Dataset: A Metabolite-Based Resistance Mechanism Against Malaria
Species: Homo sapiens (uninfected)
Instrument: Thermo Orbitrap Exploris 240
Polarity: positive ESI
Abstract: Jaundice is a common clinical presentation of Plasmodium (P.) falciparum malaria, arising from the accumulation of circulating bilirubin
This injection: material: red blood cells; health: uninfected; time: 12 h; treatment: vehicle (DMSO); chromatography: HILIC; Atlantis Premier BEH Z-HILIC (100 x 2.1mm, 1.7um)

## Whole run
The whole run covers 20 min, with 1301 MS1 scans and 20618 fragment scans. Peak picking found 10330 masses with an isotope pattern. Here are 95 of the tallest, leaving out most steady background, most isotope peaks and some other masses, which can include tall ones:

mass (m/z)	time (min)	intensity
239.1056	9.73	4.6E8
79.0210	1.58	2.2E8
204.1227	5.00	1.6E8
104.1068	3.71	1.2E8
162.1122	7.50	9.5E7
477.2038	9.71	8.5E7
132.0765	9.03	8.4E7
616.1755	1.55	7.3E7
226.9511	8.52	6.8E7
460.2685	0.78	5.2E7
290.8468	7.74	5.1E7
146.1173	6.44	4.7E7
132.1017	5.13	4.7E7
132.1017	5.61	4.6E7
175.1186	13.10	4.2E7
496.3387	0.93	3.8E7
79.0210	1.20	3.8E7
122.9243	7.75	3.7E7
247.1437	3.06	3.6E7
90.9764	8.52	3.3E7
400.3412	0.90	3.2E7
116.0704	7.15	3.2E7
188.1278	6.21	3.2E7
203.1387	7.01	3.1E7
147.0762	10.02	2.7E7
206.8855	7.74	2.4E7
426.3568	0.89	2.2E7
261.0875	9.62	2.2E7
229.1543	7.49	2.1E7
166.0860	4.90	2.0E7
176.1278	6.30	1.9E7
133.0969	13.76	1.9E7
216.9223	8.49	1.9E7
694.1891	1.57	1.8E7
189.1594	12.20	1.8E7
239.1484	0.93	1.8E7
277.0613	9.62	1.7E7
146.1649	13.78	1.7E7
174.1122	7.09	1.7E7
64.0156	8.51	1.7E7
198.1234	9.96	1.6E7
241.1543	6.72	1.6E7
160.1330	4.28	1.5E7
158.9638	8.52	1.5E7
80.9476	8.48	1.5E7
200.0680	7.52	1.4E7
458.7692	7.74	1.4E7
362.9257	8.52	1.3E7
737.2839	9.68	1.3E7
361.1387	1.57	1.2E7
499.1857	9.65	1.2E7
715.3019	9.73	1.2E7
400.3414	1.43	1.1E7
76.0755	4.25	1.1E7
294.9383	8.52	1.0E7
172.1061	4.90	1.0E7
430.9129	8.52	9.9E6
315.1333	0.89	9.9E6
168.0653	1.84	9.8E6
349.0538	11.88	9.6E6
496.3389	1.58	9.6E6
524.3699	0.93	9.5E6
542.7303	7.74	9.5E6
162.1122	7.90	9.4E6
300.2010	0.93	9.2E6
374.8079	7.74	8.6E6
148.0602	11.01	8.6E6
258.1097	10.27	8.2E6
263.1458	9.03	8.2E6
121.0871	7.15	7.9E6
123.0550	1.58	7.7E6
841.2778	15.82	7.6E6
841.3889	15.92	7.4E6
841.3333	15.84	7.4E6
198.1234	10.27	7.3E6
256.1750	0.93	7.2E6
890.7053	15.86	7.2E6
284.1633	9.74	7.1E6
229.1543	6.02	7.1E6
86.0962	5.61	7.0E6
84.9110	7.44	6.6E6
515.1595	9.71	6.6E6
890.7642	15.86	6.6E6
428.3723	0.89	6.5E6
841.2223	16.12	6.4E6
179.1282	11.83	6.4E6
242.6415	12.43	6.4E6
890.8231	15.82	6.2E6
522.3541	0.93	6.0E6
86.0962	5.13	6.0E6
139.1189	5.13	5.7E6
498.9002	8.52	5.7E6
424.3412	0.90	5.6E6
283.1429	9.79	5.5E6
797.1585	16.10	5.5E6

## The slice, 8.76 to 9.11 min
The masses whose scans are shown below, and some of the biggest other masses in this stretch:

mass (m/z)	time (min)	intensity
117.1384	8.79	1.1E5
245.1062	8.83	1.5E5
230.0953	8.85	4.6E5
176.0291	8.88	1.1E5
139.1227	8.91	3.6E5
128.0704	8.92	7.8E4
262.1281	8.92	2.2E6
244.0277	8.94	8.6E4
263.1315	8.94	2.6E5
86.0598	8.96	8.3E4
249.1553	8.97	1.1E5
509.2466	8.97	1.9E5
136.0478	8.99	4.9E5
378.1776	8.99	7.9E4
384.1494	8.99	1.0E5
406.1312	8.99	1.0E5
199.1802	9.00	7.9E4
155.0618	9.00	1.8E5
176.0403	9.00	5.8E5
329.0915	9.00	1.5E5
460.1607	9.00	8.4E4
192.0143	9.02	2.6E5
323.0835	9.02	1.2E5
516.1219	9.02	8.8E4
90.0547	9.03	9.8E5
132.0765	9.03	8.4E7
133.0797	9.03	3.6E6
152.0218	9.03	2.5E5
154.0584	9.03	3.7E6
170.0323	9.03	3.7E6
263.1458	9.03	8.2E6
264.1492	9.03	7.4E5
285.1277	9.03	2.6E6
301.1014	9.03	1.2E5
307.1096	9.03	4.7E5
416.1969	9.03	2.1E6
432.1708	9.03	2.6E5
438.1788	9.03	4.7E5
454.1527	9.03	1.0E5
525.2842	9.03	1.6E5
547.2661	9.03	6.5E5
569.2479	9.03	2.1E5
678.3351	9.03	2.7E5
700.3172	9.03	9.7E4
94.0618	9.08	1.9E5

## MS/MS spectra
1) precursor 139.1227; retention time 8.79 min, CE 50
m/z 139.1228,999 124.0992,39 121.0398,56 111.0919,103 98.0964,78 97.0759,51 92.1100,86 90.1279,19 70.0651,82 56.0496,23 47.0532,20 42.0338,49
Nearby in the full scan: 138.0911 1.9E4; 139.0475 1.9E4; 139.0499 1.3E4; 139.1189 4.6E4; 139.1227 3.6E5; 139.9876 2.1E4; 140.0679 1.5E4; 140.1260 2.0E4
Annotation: The ion is C8H15N2+.
Peaks: 42.0338 C2H4N+ (loss of C6H11N); 56.0496 C3H6N+ (loss of C5H9N); 70.0651 C4H8N+ (loss of C4H7N); 97.0759 C5H9N2+ (loss of C3H6); 98.0964 C6H12N+ (loss of C2H3N); 111.0919 C6H11N2+ (loss of C2H4); 139.1228 precursor

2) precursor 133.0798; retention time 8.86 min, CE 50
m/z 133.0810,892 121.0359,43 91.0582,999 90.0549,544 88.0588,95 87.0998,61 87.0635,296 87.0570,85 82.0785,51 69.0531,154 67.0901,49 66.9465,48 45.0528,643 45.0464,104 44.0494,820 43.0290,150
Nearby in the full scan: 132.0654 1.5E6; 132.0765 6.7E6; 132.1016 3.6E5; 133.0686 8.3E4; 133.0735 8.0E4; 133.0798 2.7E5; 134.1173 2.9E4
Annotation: The ion is C4H10N3O2+. What was isolated is the M+1 isotope of that ion.

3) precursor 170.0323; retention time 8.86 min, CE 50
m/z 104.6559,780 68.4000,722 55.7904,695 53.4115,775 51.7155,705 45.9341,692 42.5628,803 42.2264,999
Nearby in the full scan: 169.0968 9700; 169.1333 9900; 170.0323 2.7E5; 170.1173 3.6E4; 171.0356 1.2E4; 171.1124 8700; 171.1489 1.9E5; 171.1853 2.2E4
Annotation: The ion is C4H9KN3O2+. Another ion of the same compound would help confirm this. Much of the strong signal is not assigned to this ion.

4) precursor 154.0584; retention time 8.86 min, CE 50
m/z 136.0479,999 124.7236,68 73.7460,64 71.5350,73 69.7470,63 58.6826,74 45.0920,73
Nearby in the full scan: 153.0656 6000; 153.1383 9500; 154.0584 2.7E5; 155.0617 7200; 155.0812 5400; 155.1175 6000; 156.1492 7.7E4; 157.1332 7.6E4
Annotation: Appears at about the same time as scan 3, and together they fit one molecule, C4H9N3O2, as [M+K]+ there and [M+Na]+ here. That would make the ion C4H9N3NaO2+.
Ranked candidates for C4H9N3O2 [M+Na]+: Creatine, CN(CC(=O)O)C(=N)N, p=0.14; 3-Guanidinopropionic acid, NC(N)=NCCC(=O)O, p=0.04; not listed, p=0.82
Peaks: 136.0479 C4H7N3NaO+ (loss of H2O)

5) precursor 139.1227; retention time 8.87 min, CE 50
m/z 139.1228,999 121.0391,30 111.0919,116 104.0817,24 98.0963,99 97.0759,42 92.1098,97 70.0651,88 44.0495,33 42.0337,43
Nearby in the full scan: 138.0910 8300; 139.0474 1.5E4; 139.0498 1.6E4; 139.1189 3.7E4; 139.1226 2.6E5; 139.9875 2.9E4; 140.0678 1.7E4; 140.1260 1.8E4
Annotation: The ion is C8H15N2+.
Peaks: 42.0337 C2H4N+ (loss of C6H11N); 44.0495 C2H6N+ (loss of C6H9N); 70.0651 C4H8N+ (loss of C4H7N); 97.0759 C5H9N2+ (loss of C3H6); 98.0963 C6H12N+ (loss of C2H3N); 111.0919 C6H11N2+ (loss of C2H4); 139.1228 precursor

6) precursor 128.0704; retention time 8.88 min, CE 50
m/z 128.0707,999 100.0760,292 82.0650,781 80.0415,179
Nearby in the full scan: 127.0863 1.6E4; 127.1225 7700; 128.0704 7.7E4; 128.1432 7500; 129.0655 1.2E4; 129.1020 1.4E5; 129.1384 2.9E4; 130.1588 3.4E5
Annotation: The ion is C6H10NO2+.
Peaks: 82.0650 C5H8N+ (loss of CH2O2); 100.0760 C5H10NO+ (loss of CO); 128.0707 precursor

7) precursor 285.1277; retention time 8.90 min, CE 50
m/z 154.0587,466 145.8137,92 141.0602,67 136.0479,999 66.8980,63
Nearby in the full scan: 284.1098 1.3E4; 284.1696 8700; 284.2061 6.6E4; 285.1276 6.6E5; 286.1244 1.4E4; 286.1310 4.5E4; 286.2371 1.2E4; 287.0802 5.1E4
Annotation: [2M+Na]+ of C4H9N3O2; best candidate, uncertain: Creatine, CN(CC(=O)O)C(=N)N. Class: Carboxylic acids and derivatives. Another ion of the same compound would help confirm this.
Peaks: 136.0479 C4H7N3NaO+; 154.0587 C4H9N3NaO2+

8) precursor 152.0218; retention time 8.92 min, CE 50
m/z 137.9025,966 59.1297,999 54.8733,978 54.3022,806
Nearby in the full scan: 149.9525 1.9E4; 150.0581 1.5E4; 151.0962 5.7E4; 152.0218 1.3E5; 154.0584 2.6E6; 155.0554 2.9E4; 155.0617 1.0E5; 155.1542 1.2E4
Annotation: The ion is C4H7KN3O+. Another ion of the same compound would help confirm this. Much of the strong signal is not assigned to this ion.

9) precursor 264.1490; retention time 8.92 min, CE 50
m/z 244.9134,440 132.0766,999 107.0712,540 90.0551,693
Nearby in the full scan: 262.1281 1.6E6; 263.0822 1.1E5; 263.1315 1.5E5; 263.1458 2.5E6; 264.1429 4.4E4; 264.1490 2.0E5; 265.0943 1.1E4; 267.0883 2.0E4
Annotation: The ion is C8H19N6O4+. What was isolated is the M+1 isotope of that ion.

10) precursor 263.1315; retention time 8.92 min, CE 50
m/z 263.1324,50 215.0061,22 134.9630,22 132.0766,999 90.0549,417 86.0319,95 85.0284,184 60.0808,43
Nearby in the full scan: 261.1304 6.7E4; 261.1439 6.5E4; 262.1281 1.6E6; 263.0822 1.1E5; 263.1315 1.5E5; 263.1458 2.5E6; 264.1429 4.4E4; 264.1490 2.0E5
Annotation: The ion is C11H20NO6+. What was isolated is the M+1 isotope of that ion. The spectrum may be mixed.

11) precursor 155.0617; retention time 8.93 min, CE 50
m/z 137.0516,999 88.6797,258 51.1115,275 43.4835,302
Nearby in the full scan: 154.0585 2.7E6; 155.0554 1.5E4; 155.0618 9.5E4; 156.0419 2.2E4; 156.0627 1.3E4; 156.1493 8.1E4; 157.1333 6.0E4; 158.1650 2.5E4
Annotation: The ion is C4H9N3NaO2+. What was isolated is the M+1 isotope of that ion.

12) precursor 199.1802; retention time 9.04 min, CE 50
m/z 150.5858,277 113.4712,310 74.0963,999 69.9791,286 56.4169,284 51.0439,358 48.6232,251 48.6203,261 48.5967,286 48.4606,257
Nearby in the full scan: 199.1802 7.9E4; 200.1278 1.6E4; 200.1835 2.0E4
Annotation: Likely formula C11H22N2O ([M+H]+, ion C11H23N2O+). Much of the strong signal is not assigned to this ion.

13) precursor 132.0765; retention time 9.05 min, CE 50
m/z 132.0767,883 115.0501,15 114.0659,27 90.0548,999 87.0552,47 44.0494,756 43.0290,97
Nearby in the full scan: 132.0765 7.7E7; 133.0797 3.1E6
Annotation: Elutes with scan 3, and the two masses fit one molecule, C4H9N3O2, as [M+K]+ there and [M+H]+ here. [M+H]+ of Creatine (C4H9N3O2); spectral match. CN(CC(=O)O)C(=N)N.
Peaks: 44.0494 C2H6N+ (loss of C2H4N2O2); 87.0552 C3H7N2O+ (loss of CH3NO); 90.0548 C3H8NO2+ (loss of CH2N2); 114.0659 C4H8N3O+ (loss of H2O); 115.0501 C4H7N2O2+ (loss of NH3); 132.0767 precursor

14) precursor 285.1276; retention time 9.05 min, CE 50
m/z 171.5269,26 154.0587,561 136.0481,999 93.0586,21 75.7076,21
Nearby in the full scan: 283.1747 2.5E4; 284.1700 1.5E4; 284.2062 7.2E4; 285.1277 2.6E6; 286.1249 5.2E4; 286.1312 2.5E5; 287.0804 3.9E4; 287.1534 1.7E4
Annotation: [2M+Na]+ of C4H9N3O2; best candidate, uncertain: Creatine, CN(CC(=O)O)C(=N)N. Class: Carboxylic acids and derivatives. Another ion of the same compound would help confirm this.
Peaks: 136.0481 C4H7N3NaO+; 154.0587 C4H9N3NaO2+

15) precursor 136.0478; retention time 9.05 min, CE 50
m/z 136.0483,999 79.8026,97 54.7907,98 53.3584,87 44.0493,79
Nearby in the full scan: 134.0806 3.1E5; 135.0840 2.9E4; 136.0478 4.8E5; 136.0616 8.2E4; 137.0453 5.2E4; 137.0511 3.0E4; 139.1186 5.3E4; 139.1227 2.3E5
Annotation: Elutes with scan 7, whose fragments include this mass, so it may be a piece broken off in the ion source. Without that clue: The ion is C4H7N3NaO+. Another ion of the same compound would help confirm this.

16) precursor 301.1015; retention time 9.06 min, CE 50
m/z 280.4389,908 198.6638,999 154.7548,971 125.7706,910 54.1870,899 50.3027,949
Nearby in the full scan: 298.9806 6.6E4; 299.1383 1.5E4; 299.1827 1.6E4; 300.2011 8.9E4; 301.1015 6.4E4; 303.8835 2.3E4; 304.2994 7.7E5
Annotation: Elutes with scan 7, and together they fit one molecule, C4H9N3O2, as [2M+Na]+ there and [2M+K]+ here. So this ion is probably C8H18KN6O4+.

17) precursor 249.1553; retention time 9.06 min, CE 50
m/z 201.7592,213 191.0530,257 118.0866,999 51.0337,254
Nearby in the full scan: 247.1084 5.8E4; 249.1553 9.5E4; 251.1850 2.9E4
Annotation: Ion formula probably C9H21N4O4+.
Peaks: 118.0866 C5H12NO2+

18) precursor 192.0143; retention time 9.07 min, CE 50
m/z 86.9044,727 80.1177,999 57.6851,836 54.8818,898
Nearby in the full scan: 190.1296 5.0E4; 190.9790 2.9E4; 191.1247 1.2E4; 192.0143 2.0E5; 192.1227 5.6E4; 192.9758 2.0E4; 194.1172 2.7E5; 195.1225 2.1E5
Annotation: Ion formula probably C4H8KN3NaO2+. Another ion of the same compound would help confirm this. Much of the strong signal is not assigned to this ion.

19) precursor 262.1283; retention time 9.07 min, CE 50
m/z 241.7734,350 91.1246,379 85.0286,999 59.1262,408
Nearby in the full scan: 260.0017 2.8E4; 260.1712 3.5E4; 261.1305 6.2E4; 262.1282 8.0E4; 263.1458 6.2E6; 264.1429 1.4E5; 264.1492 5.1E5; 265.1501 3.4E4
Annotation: Ion formula probably C11H20NO6+. Much of the strong signal is not assigned to this ion.

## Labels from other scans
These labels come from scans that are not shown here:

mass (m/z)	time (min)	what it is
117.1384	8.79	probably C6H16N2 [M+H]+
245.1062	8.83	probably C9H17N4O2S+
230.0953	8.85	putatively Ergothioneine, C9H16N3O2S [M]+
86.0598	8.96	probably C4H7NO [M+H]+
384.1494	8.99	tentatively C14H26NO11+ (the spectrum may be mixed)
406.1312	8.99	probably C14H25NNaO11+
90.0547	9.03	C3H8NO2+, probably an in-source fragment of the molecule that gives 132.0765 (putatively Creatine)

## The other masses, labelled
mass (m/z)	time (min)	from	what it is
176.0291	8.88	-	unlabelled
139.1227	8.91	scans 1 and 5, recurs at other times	C8H15N2+ (perhaps background, or a peak's tail)
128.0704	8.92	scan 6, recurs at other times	C6H10NO2+ (perhaps background, or a peak's tail)
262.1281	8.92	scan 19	tentatively C11H20NO6+ (the spectrum may be mixed)
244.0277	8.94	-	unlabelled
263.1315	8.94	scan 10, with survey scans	probably an isotope peak of 262.1281
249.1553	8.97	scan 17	tentatively C9H21N4O4+
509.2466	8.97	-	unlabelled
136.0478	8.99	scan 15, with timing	C4H7N3NaO+, probably an in-source fragment of the molecule that gives 285.1277 (tentatively Creatine)
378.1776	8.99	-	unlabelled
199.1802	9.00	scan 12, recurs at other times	probably C11H22N2O [M+H]+ (the spectrum may be mixed) (perhaps background, or a peak's tail)
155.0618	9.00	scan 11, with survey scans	probably an isotope peak of 154.0584
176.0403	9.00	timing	probably [M+2Na-H]+ of the molecule that gives 132.0765 (putatively Creatine)
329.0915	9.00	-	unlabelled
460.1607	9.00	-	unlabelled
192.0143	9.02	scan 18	tentatively C4H8KN3NaO2+ (the spectrum may be mixed)
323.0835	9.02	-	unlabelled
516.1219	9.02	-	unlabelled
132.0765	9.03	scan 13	putatively Creatine, C4H9N3O2 [M+H]+
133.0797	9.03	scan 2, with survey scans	probably an isotope peak of 132.0765
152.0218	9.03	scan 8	probably C4H7KN3O+ (the spectrum may be mixed)
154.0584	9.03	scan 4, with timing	probably [M+Na]+ of the molecule that gives 132.0765 (putatively Creatine)
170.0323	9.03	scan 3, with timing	probably [M+K]+ of the molecule that gives 132.0765 (putatively Creatine)
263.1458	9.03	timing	probably [2M+H]+ of the molecule that gives 132.0765 (putatively Creatine)
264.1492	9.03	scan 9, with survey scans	probably an isotope peak of 263.1458
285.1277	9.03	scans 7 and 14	tentatively Creatine, C4H9N3O2 [2M+Na]+
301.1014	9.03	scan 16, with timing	probably [2M+K]+ of the molecule that gives 285.1277 (tentatively Creatine)
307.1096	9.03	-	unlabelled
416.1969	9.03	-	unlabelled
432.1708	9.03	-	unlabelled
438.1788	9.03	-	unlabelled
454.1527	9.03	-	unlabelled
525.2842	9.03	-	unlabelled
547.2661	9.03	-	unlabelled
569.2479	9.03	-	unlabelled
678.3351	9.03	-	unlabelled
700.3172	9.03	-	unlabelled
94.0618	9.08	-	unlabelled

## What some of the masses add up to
- At 9.03 min, 6 masses probably come from one molecule, putatively Creatine (C4H9N3O2): 132.0765 [M+H]+, 154.0584 [M+Na]+, 170.0323 [M+K]+, 176.0403 [M+2Na-H]+, 263.1458 [2M+H]+ and 90.0547 fragment.
- At 9.03 min, 3 masses probably come from one molecule, tentatively Creatine (C4H9N3O2): 285.1277 [2M+Na]+, 301.1014 [2M+K]+ and 136.0478 fragment.